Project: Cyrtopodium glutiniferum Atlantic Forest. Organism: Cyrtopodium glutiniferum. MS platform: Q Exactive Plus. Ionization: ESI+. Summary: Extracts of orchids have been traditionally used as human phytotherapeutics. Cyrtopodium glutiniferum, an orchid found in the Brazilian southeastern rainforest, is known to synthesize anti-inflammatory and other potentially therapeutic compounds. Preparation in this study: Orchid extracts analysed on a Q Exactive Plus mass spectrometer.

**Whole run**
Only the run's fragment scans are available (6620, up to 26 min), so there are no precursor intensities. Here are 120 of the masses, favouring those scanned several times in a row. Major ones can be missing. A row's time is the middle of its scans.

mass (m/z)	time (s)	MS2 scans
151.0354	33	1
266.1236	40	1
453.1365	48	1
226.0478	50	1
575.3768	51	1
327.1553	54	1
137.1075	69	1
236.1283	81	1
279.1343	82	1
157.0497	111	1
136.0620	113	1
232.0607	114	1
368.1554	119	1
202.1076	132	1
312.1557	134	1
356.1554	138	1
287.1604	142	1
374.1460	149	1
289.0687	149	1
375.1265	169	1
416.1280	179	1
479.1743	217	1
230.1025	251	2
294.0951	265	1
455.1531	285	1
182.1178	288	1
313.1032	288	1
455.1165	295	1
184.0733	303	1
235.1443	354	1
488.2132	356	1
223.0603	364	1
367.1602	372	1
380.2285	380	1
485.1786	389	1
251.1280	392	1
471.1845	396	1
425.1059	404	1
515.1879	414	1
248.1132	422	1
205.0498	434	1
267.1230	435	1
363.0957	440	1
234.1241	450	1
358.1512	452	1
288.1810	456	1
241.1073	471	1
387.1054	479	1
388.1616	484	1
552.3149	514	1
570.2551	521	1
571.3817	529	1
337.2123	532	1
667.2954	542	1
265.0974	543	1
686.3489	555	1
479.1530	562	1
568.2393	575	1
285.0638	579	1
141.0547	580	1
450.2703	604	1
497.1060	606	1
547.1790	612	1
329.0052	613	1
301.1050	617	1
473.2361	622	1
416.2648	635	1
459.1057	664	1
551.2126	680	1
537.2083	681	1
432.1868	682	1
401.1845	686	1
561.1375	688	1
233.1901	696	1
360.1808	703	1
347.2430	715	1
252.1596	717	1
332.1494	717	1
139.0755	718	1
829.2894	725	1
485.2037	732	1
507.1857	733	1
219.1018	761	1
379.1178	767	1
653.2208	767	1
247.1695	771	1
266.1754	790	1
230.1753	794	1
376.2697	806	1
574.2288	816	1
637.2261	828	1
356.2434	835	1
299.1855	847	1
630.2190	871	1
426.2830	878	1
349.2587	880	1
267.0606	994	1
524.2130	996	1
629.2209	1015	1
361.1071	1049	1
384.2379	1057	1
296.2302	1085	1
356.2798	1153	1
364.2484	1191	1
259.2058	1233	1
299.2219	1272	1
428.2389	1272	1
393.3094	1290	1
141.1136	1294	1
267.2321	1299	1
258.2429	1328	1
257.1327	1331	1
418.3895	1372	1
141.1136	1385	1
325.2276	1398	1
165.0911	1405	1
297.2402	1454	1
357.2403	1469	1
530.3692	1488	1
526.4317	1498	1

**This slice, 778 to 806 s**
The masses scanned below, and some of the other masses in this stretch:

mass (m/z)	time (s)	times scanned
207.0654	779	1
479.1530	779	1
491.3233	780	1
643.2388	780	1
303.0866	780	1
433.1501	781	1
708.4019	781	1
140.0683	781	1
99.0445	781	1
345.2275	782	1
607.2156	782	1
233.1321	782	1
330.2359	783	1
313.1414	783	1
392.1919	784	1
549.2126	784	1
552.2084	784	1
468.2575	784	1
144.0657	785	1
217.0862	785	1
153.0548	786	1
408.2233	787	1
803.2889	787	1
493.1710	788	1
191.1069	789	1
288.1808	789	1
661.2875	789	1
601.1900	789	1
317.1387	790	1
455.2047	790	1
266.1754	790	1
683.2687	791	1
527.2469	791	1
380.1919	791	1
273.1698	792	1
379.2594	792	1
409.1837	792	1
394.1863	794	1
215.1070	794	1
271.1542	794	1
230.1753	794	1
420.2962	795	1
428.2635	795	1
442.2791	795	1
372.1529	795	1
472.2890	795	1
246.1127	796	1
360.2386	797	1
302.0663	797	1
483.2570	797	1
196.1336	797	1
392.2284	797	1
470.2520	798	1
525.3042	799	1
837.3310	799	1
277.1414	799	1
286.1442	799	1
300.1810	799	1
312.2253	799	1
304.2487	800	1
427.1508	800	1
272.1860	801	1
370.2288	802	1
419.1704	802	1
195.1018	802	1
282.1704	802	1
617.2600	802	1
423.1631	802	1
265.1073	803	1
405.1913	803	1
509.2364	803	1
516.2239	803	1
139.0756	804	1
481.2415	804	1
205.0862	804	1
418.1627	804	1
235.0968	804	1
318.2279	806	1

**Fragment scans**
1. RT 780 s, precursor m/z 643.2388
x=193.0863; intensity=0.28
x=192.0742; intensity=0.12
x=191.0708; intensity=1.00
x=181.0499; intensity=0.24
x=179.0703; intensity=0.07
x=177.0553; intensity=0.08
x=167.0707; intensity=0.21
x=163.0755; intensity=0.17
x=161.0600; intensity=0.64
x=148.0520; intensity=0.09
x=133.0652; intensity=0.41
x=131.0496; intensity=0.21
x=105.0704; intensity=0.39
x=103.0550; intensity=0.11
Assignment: Ion C33H39O13+, likely [M+H]+ of C33H38O13; structure open. Estimated probability 0.84.
Assigned peaks: 103.0550 = C8H7+ | 105.0704 = C8H9+ | 131.0496 = C9H7O+ | 133.0652 = C9H9O+ | 161.0600 = C10H9O2+ | 163.0755 = C10H11O2+ | 167.0707 = C9H11O3+ | 177.0553 = C10H9O3+ | 179.0703 = C10H11O3+ | 181.0499 = C9H9O4+ | 191.0708 = C11H11O3+ | 193.0863 = C11H13O3+

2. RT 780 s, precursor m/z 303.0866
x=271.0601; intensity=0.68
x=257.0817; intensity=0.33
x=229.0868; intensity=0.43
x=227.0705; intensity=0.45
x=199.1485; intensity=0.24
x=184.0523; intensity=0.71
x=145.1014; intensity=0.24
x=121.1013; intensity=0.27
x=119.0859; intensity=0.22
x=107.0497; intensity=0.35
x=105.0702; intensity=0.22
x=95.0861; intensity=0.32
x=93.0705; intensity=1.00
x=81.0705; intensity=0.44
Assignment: Precursor loses CH4O to 271.0601, CH2O2 to 257.0817, C2H2O3 to 229.0868. Low-mass fragments fit 145.1014 C11H13+, 119.0859 C9H11+, 107.0497 C7H7O+, 105.0702 C8H9+, 95.0861 C7H11+, 93.0705 C7H9+, 81.0705 C6H9+.

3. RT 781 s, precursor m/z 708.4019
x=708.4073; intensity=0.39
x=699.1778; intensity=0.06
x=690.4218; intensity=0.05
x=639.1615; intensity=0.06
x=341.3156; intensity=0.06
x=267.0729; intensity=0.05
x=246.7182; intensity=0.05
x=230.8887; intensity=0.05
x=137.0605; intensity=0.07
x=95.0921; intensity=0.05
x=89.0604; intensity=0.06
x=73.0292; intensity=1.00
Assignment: Tentative composition C30H62NO17+. Estimated probability 0.55.
Structure candidates for C30H58O17 [M+NH4]+, most likely first: O=C(O)CCOCCOCCOCCOCCOCCOCCOCCOCCOCCOCCOCCOCCOCCC(=O)O (0.42) | not listed (0.58)
Assigned peaks: 73.0292 = C3H5O2+ | 89.0604 = C4H9O2+ | 137.0605 = C8H9O2+ | 267.0729 = C9H15O9+ | 708.4073 = precursor

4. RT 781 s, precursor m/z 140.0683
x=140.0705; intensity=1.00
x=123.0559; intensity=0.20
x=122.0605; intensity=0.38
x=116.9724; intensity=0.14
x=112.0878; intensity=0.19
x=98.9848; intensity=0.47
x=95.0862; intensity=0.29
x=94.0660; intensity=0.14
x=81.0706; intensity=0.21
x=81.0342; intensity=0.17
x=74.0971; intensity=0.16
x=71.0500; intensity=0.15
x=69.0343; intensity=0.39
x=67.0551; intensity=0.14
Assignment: No annotation.

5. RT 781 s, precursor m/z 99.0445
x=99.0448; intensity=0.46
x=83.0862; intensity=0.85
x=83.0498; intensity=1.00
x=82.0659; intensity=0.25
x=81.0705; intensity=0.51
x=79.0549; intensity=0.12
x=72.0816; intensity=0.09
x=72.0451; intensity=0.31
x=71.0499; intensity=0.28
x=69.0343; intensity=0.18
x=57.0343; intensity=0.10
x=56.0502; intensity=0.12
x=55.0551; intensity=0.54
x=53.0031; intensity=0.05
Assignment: Ion C5H7O2+, likely [M+H]+ of C5H6O2; structure open.

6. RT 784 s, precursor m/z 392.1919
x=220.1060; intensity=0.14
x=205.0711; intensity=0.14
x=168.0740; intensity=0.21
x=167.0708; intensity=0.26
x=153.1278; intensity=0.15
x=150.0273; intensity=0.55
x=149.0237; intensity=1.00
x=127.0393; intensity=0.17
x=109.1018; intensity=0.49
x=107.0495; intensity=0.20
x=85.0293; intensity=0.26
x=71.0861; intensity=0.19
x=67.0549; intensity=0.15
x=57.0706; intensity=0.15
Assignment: Low-mass fragments fit 153.1278 C10H17O+, 149.0237 C8H5O3+, 127.0393 C6H7O3+, 109.1018 C8H13+, 107.0495 C7H7O+, 71.0861 C5H11+, 67.0549 C5H7+, 57.0706 C4H9+. Often a marker: 149.0237 (phthalate); isomers are possible.

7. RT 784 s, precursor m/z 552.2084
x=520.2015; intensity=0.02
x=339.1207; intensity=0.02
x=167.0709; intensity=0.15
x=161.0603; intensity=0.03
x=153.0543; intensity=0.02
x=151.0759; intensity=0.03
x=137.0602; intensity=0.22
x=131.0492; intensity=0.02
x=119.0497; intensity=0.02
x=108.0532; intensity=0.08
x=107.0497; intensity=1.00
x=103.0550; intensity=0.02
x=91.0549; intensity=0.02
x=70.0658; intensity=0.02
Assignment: Tentative composition C26H34NO12+. Estimated probability 0.57.
Assigned peaks: 107.0497 = C7H7O+ | 137.0602 = C8H9O2+ | 167.0709 = C9H11O3+

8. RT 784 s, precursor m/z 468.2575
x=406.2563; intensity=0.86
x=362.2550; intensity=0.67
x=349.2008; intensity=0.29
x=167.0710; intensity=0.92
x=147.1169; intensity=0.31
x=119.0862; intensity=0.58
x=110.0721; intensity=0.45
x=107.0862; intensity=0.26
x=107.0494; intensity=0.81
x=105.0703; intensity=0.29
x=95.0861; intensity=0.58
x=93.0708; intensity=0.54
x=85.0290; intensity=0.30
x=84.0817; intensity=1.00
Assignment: Low-mass fragments fit 167.0710 C9H11O3+, 119.0862 C9H11+, 110.0721 C5H8N3+, 107.0862 C8H11+, 107.0494 C7H7O+, 105.0703 C8H9+, 95.0861 C7H11+, 85.0290 C4H5O2+. Often a marker: 110.0721 (histidine immonium); isomers are possible.

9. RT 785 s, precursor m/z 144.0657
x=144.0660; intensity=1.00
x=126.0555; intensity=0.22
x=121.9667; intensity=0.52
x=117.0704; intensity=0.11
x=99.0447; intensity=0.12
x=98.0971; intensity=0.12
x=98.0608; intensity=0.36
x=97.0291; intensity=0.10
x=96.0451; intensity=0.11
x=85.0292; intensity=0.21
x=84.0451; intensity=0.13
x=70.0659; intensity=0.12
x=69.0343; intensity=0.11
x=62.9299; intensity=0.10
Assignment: The ion is C6H10NO3+. Estimated probability 1.00.
Assigned peaks: 69.0343 = C4H5O+ (loss of C2H5NO2) | 70.0659 = C4H8N+ (loss of C2H2O3) | 84.0451 = C4H6NO+ (loss of C2H4O2) | 85.0292 = C4H5O2+ (loss of C2H5NO) | 96.0451 = C5H6NO+ (loss of CH4O2) | 97.0291 = C5H5O2+ (loss of CH5NO) | 98.0608 = C5H8NO+ (loss of CH2O2) | 99.0447 = C5H7O2+ (loss of CH3NO) | 126.0555 = C6H8NO2+ (loss of H2O) | 144.0660 = precursor

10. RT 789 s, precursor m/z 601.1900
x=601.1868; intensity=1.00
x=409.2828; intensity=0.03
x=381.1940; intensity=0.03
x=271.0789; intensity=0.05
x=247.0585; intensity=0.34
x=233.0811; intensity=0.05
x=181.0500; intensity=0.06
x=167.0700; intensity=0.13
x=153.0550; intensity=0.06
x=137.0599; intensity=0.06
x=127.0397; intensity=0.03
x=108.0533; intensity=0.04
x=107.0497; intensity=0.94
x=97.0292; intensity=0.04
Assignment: Low-mass fragments fit 153.0550 C8H9O3+, 107.0497 C7H7O+.

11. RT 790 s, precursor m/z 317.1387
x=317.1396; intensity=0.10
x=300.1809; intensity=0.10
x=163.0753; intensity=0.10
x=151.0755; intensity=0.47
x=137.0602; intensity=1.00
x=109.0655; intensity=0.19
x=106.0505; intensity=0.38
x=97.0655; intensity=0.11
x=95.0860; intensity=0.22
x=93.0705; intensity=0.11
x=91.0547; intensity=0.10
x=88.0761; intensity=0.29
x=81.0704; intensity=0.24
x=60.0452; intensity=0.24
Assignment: Ion C18H21O5+, likely [M+H]+ of C18H20O5; structure open. Estimated probability 0.84.
Assigned peaks: 81.0704 = C6H9+ | 91.0547 = C7H7+ | 93.0705 = C7H9+ | 95.0860 = C7H11+ | 97.0655 = C6H9O+ | 109.0655 = C7H9O+ | 137.0602 = C8H9O2+ | 151.0755 = C9H11O2+ | 163.0753 = C10H11O2+ | 317.1396 = precursor

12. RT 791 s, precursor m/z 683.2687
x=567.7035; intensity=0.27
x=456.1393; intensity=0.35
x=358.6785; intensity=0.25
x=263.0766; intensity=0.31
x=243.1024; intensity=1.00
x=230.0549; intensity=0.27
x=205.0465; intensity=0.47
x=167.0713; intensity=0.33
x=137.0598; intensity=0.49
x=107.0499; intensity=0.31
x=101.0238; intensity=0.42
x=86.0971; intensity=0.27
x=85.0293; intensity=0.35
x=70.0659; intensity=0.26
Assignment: Ion C35H40N4NaO9+, likely [M+Na]+ of C35H40N4O9; structure open. This ion alone may not settle the call. Estimated probability 0.90.
Assigned peaks: 70.0659 = C4H8N+ | 85.0293 = C4H5O2+ | 86.0971 = C5H12N+ | 101.0238 = C4H5O3+ | 107.0499 = C7H7O+ | 137.0598 = C8H9O2+ | 167.0713 = C9H11O3+ | 205.0465 = C6H9N2O6+ | 230.0549 = C9H9N3NaO3+ | 243.1024 = C15H15O3+ | 456.1393 = C20H23N3NaO8+

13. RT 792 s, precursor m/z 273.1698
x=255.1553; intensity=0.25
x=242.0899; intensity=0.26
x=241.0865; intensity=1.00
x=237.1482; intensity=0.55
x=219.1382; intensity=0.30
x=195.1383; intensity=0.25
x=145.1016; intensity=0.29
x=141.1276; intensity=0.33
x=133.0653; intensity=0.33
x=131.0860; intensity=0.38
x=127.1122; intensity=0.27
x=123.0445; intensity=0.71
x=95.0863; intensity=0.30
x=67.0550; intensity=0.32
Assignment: Tentative composition C14H25O5+. Estimated probability 0.74.
Structure candidates for C14H24O5 [M+H]+, most likely first: COC1OC2(C)CCC3CCCC(CCO)C31OO2 (0.20) | not listed (0.80)
Assigned peaks: 67.0550 = C5H7+ | 95.0863 = C7H11+ | 123.0445 = C7H7O2+ | 127.1122 = C8H15O+ | 131.0860 = C10H11+ | 133.0653 = C9H9O+ | 141.1276 = C9H17O+ | 145.1016 = C11H13+ | 195.1383 = C12H19O2+ (loss of C2H6O3) | 219.1382 = C14H19O2+ (loss of 3 H2O)

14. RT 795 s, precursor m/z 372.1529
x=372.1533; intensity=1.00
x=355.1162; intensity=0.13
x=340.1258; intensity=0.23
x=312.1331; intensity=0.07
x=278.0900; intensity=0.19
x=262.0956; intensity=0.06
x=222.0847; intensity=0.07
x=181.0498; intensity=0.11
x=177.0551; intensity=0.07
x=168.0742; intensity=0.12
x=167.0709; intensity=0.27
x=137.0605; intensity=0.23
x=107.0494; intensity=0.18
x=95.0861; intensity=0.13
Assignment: Tentative composition C21H23O6+. What was isolated is the M+1 isotope of that ion. Estimated probability 0.59.

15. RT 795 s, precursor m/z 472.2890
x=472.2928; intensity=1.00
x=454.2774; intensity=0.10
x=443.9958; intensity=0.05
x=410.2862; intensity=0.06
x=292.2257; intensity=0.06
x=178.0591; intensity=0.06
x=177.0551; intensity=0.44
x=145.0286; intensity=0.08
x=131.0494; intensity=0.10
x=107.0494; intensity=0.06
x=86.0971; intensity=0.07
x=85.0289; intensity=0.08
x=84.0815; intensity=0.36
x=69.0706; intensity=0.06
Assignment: Ion C22H43NNaO8+, likely [M+Na]+ of C22H43NO8; structure open. A better scan would help confirm this. Estimated probability 0.77.
Assigned peaks: 69.0706 = C5H9+ | 84.0815 = C5H10N+ | 85.0289 = C4H5O2+ | 86.0971 = C5H12N+ | 107.0494 = C7H7O+ | 131.0494 = C9H7O+ | 145.0286 = C9H5O2+ | 177.0551 = C10H9O3+ | 292.2257 = C16H31NNaO2+ | 472.2928 = precursor

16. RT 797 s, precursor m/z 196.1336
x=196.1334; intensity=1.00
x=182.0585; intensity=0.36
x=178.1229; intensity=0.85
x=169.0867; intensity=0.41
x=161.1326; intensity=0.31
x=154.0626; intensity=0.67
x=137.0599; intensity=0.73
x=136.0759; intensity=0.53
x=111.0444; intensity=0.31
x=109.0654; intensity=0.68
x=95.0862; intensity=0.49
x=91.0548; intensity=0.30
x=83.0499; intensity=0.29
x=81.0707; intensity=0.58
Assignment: The ion is C11H18NO2+. Estimated probability 0.99.
Assigned peaks: 81.0707 = C6H9+ | 83.0499 = C5H7O+ | 91.0548 = C7H7+ | 95.0862 = C7H11+ | 109.0654 = C7H9O+ (loss of C4H9NO) | 111.0444 = C6H7O2+ (loss of C5H11N) | 136.0759 = C8H10NO+ (loss of C3H8O) | 137.0599 = C8H9O2+ (loss of C3H9N) | 178.1229 = C11H16NO+ (loss of H2O) | 196.1334 = precursor

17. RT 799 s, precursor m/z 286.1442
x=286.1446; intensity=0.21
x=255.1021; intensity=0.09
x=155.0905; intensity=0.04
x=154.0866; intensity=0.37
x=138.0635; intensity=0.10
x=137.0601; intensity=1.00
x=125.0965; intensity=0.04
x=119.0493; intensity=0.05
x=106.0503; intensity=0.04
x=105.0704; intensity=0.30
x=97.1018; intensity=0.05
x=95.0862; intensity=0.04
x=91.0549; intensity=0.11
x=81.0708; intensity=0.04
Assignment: Ion C17H20NO3+, likely [M+H]+ of C17H19NO3; structure open. Estimated probability 0.99. Class: Phenols.
Structure candidates for C17H19NO3 [M+H]+, most likely first: N-[2-(3,4-dihydroxyphenyl)ethyl]-3-phenylpropanamide, O=C(CCc1ccccc1)NCCc1ccc(O)c(O)c1 (0.24) | not listed (0.76)
Assigned peaks: 81.0708 = C6H9+ | 91.0549 = C7H7+ | 97.1018 = C7H13+ | 105.0704 = C8H9+ | 106.0503 = C3H8NO3+ | 119.0493 = C8H7O+ | 137.0601 = C8H9O2+ | 154.0866 = C8H12NO2+ | 255.1021 = C16H15O3+ (loss of CH5N) | 286.1446 = precursor

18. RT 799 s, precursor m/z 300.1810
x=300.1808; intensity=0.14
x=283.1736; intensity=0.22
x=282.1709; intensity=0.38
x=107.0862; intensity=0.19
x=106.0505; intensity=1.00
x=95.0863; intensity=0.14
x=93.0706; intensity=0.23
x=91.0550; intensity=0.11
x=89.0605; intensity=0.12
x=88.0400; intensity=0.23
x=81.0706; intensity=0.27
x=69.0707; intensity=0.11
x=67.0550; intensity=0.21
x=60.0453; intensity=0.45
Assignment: The ion is C15H26NO5+. Estimated probability 1.00.
Assigned peaks: 60.0453 = C2H6NO+ | 67.0550 = C5H7+ | 69.0707 = C5H9+ | 81.0706 = C6H9+ | 88.0400 = C3H6NO2+ | 89.0605 = C4H9O2+ | 91.0550 = C7H7+ | 93.0706 = C7H9+ | 95.0863 = C7H11+ | 106.0505 = C3H8NO3+ | 107.0862 = C8H11+ | 282.1709 = C15H24NO4+ (loss of H2O) | 300.1808 = precursor

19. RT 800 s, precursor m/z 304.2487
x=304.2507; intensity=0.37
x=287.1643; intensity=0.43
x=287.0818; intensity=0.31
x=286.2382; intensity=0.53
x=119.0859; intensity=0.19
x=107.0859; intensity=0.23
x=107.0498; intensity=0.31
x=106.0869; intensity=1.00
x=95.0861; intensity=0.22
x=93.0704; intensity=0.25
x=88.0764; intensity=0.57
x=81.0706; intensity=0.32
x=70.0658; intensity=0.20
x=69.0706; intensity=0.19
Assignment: The ion is C16H34NO4+. Estimated probability 0.99.
Assigned peaks: 69.0706 = C5H9+ | 70.0658 = C4H8N+ | 81.0706 = C6H9+ | 88.0764 = C4H10NO+ | 93.0704 = C7H9+ | 95.0861 = C7H11+ | 106.0869 = C4H12NO2+ | 107.0498 = C7H7O+ | 107.0859 = C8H11+ | 119.0859 = C9H11+ | 286.2382 = C16H32NO3+ (loss of H2O) | 304.2507 = precursor

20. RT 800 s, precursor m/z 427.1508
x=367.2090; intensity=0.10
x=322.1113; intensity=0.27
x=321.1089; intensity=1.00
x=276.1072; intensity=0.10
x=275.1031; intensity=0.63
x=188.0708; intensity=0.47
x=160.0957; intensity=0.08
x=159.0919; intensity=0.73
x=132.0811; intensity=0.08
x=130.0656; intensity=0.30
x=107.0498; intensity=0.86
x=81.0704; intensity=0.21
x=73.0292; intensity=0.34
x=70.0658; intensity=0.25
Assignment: Ion C22H23N2O7+, likely [M+H]+ of C22H22N2O7; structure open. Estimated probability 0.91. Class: Carboxylic acids and derivatives.
Assigned peaks: 70.0658 = C4H8N+ | 73.0292 = C3H5O2+ | 81.0704 = C6H9+ | 107.0498 = C7H7O+ | 130.0656 = C9H8N+ | 132.0811 = C9H10N+ | 159.0919 = C10H11N2+ | 188.0708 = C11H10NO2+ | 275.1031 = C14H15N2O4+ | 321.1089 = C15H17N2O6+

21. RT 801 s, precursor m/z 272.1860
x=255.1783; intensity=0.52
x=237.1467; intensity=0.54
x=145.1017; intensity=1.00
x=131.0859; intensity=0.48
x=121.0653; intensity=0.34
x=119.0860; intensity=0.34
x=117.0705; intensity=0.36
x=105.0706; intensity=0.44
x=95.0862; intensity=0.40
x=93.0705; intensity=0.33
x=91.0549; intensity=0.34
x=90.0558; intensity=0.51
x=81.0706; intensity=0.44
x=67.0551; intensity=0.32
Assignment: The ion is C14H26NO4+. Estimated probability 0.95.
Assigned peaks: 67.0551 = C5H7+ | 81.0706 = C6H9+ | 91.0549 = C7H7+ | 93.0705 = C7H9+ | 95.0862 = C7H11+ | 105.0706 = C8H9+ | 117.0705 = C9H9+ | 119.0860 = C9H11+ | 121.0653 = C8H9O+ | 131.0859 = C10H11+ | 145.1017 = C11H13+

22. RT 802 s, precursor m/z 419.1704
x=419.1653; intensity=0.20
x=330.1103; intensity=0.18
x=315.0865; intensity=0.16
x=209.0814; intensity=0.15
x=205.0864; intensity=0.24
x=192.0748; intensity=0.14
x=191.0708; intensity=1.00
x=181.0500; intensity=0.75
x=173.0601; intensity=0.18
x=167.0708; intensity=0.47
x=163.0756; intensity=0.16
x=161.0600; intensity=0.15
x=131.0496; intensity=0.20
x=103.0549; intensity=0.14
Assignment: syringaresinol, COc1cc(C2OCC3C(c4cc(OC)c(O)c(OC)c4)OCC23)cc(OC)c1O or a close isomer (C22H26O8, [M+H]+). Estimated probability 0.91.
Structure candidates for C22H26O8 [M+H]+, most likely first: syringaresinol, COc1cc(C2OCC3C(c4cc(OC)c(O)c(OC)c4)OCC23)cc(OC)c1O (0.25) | not listed (0.75)
Assigned peaks: 103.0549 = C8H7+ | 131.0496 = C9H7O+ | 161.0600 = C10H9O2+ | 163.0756 = C10H11O2+ | 167.0708 = C9H11O3+ | 173.0601 = C11H9O2+ | 181.0500 = C9H9O4+ | 191.0708 = C11H11O3+ | 205.0864 = C12H13O3+ | 209.0814 = C11H13O4+ | 330.1103 = C18H18O6+•

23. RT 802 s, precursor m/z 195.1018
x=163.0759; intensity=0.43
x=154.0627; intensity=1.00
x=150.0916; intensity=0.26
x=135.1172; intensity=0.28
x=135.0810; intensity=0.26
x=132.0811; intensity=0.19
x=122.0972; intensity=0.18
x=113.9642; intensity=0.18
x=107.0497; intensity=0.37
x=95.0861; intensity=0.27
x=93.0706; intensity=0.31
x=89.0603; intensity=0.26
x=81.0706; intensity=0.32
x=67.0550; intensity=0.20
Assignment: Likely Methoxyeugenol, C=CCc1cc(OC)c(O)c(OC)c1 or a close isomer (C11H14O3, [M+H]+). Estimated probability 0.73.
Structure candidates for C11H14O3 [M+H]+, most likely first: Methoxyeugenol, C=CCc1cc(OC)c(O)c(OC)c1 (0.18) | not listed (0.82)
Assigned peaks: 67.0550 = C5H7+ | 81.0706 = C6H9+ | 93.0706 = C7H9+ | 95.0861 = C7H11+ | 107.0497 = C7H7O+ (loss of C4H8O2) | 135.0810 = C9H11O+ (loss of C2H4O2) | 154.0627 = C8H10O3+• | 163.0759 = C10H11O2+ (loss of CH4O)

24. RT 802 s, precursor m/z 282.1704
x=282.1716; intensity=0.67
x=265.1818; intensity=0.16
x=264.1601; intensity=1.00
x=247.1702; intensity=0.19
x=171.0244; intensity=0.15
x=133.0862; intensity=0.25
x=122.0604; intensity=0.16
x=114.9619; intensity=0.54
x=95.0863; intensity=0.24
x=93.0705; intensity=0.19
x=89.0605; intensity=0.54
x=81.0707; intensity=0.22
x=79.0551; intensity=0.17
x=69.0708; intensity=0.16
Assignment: The ion is C15H24NO4+. Estimated probability 1.00.
Assigned peaks: 69.0708 = C5H9+ | 79.0551 = C6H7+ | 81.0707 = C6H9+ | 93.0705 = C7H9+ | 95.0863 = C7H11+ | 122.0604 = C7H8NO+ | 264.1601 = C15H22NO3+ (loss of H2O) | 282.1716 = precursor

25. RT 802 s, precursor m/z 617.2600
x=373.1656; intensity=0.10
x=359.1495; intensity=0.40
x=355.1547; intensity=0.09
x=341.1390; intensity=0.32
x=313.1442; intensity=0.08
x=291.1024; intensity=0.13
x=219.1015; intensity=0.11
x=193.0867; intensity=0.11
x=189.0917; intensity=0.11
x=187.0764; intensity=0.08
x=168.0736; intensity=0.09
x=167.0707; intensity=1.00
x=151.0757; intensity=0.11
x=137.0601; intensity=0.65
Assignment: Ion C32H41O12+, likely [M+H]+ of C32H40O12; structure open. Estimated probability 0.98.
Assigned peaks: 137.0601 = C8H9O2+ | 151.0757 = C9H11O2+ | 167.0707 = C9H11O3+ | 187.0764 = C12H11O2+ | 189.0917 = C12H13O2+ | 193.0867 = C11H13O3+ | 219.1015 = C13H15O3+ | 291.1024 = C19H15O3+ | 313.1442 = C19H21O4+ | 341.1390 = C20H21O5+ | 355.1547 = C21H23O5+ | 359.1495 = C20H23O6+ | 373.1656 = C21H25O6+

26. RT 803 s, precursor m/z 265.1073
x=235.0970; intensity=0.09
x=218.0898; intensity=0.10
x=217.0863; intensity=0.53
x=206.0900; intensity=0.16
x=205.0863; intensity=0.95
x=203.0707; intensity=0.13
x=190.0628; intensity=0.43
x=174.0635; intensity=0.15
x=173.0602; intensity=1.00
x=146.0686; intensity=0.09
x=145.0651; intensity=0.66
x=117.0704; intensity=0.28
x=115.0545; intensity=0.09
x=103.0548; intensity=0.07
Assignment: The ion is C14H17O5+. Estimated probability 1.00.
Assigned peaks: 103.0548 = C8H7+ | 115.0545 = C9H7+ | 117.0704 = C9H9+ | 145.0651 = C10H9O+ | 173.0602 = C11H9O2+ (loss of C3H8O3) | 190.0628 = C11H10O3+• | 203.0707 = C12H11O3+ (loss of C2H6O2) | 205.0863 = C12H13O3+ (loss of C2H4O2) | 217.0863 = C13H13O3+ (loss of CH4O2) | 235.0970 = C13H15O4+ (loss of CH2O)

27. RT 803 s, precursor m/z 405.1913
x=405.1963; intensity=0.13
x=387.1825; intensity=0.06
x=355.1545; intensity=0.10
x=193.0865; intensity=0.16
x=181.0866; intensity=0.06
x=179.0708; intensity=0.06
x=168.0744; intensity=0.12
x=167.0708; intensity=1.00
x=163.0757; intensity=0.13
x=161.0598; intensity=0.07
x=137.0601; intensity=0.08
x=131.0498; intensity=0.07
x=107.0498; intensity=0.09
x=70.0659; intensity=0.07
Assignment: The ion is C22H29O7+. Estimated probability 1.00.
Assigned peaks: 107.0498 = C7H7O+ | 131.0498 = C9H7O+ | 137.0601 = C8H9O2+ | 161.0598 = C10H9O2+ | 163.0757 = C10H11O2+ | 167.0708 = C9H11O3+ | 179.0708 = C10H11O3+ | 181.0866 = C10H13O3+ | 193.0865 = C11H13O3+ | 355.1545 = C21H23O5+ | 387.1825 = C22H27O6+ (loss of H2O) | 405.1963 = precursor

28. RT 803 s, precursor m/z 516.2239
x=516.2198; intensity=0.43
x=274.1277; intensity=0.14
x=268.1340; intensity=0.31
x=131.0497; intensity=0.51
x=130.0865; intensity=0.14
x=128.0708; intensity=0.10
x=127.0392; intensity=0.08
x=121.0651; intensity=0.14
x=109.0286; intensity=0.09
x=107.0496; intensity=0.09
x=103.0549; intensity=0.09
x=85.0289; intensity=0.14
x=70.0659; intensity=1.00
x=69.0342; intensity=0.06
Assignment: Low-mass fragments fit 130.0865 C6H12NO2+, 128.0708 C6H10NO2+, 127.0392 C6H7O3+, 121.0651 C8H9O+, 109.0286 C6H5O2+, 107.0496 C7H7O+, 103.0549 C8H7+, 85.0289 C4H5O2+, 69.0342 C4H5O+.

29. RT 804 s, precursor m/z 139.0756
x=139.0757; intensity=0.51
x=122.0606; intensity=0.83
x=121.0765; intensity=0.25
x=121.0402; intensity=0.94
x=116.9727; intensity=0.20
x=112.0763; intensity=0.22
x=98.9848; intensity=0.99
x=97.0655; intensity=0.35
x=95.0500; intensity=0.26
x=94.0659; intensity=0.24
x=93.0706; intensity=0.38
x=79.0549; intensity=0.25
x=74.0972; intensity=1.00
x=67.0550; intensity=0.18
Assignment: Precursor loses C2H2O to 97.0655, CH2O2 to 93.0706, C2H4O2 to 79.0549. Low-mass fragments fit 97.0655 C6H9O+, 95.0500 C6H7O+, 94.0659 C6H8N+, 93.0706 C7H9+, 79.0549 C6H7+, 67.0550 C5H7+.

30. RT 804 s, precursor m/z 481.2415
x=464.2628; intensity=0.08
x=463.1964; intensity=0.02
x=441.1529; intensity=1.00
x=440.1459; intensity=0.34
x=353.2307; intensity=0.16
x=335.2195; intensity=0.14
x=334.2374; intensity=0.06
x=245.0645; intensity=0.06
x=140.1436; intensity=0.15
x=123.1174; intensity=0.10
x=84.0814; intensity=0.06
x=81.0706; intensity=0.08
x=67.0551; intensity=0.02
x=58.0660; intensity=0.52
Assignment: Low-mass fragments fit 140.1436 C9H18N+, 123.1174 C9H15+, 84.0814 C5H10N+, 81.0706 C6H9+.

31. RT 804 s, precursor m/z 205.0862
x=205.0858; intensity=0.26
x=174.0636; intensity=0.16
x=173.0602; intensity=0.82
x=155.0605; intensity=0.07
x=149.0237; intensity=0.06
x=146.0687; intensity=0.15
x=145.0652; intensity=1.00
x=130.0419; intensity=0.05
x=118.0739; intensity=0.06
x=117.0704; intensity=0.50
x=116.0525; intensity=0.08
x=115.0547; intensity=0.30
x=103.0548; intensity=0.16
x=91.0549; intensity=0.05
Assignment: Level 3: related to the [M+H-H2O]+ ion of Sinapyl alcohol, COc1cc(C=CCO)cc(OC)c1O, with +C (+12.0000 Da). Ion formula C12H13O3+. Treat the relationship as a lead only.
Assigned peaks: 91.0549 = C7H7+ | 103.0548 = C8H7+ | 115.0547 = C9H7+ (loss of C3H6O3) | 117.0704 = C9H9+ (loss of C3H4O3) | 145.0652 = C10H9O+ (loss of C2H4O2) | 173.0602 = C11H9O2+ (loss of CH4O) | 205.0858 = precursor

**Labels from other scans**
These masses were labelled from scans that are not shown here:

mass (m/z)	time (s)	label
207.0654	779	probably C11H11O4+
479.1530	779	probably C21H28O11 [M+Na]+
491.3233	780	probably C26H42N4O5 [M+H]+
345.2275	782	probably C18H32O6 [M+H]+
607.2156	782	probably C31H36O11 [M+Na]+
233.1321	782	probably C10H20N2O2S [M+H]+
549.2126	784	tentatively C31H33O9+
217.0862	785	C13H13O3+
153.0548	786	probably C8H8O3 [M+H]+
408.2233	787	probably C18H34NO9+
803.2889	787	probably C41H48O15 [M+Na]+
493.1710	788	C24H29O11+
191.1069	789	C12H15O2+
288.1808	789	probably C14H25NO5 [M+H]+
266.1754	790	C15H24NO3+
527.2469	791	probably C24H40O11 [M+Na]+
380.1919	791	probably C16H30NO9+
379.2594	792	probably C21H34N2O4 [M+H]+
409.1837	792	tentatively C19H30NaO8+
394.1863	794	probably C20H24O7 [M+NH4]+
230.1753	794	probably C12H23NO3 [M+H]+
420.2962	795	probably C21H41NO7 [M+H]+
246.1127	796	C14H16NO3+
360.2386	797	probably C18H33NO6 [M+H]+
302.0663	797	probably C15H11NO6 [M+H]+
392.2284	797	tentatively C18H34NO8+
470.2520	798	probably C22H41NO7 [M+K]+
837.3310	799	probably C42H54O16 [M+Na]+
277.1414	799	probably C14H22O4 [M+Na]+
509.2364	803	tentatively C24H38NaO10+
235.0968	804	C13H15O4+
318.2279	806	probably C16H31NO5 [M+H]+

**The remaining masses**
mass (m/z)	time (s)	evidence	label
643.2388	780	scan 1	probably C33H38O13 [M+H]+
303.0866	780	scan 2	unassigned
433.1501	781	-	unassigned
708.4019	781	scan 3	tentatively C30H62NO17+
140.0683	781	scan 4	unassigned
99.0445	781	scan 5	probably C5H6O2 [M+H]+
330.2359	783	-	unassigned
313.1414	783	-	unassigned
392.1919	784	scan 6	unassigned
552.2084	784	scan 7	tentatively C26H34NO12+
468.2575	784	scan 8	unassigned
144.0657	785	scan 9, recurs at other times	C6H10NO3+ (perhaps background, or a peak's tail)
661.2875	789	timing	probably [M+H]+ of the molecule that gives 683.2687 (C35H40N4O9)
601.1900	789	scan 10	unassigned
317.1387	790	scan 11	probably C18H20O5 [M+H]+
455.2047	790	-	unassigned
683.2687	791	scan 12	probably C35H40N4O9 [M+Na]+
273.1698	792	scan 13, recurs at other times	tentatively C14H25O5+ (perhaps background, or a peak's tail)
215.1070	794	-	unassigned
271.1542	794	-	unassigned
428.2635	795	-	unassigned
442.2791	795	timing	probably [M+Na]+ of the molecule that gives 420.2962 (C21H41NO7)
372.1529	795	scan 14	perhaps an isotope peak of C21H23O6+
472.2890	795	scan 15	probably C22H43NO8 [M+Na]+
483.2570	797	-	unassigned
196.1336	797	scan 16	C11H18NO2+
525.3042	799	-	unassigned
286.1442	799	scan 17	probably C17H19NO3 [M+H]+
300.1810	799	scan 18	C15H26NO5+
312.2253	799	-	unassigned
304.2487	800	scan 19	C16H34NO4+
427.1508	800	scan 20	probably C22H22N2O7 [M+H]+
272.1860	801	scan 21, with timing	probably [M+NH4]+ of the molecule that gives 277.1414 (C14H22O4)
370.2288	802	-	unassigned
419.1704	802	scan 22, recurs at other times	syringaresinol or an isomer, C22H26O8 [M+H]+ (perhaps background, or a peak's tail)
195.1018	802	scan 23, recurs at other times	likely Methoxyeugenol or an isomer, C11H14O3 [M+H]+ (perhaps background, or a peak's tail)
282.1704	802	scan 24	C15H24NO4+
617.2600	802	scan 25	probably C32H40O12 [M+H]+
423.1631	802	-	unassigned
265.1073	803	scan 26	C14H17O5+
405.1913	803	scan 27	C22H29O7+
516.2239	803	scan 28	unassigned
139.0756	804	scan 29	unassigned
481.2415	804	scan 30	unassigned
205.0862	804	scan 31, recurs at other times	C12H13O3+ (perhaps background, or a peak's tail)
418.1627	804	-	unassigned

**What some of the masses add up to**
- At 791 s, 2 masses probably come from one molecule, C35H40N4O9: 683.2687 [M+Na]+ and 661.2875 [M+H]+.
- At 795 s, 2 masses probably come from one molecule, C21H41NO7: 420.2962 [M+H]+ and 442.2791 [M+Na]+.
- At 799 s, 2 masses probably come from one molecule, C14H22O4: 277.1414 [M+Na]+ and 272.1860 [M+NH4]+.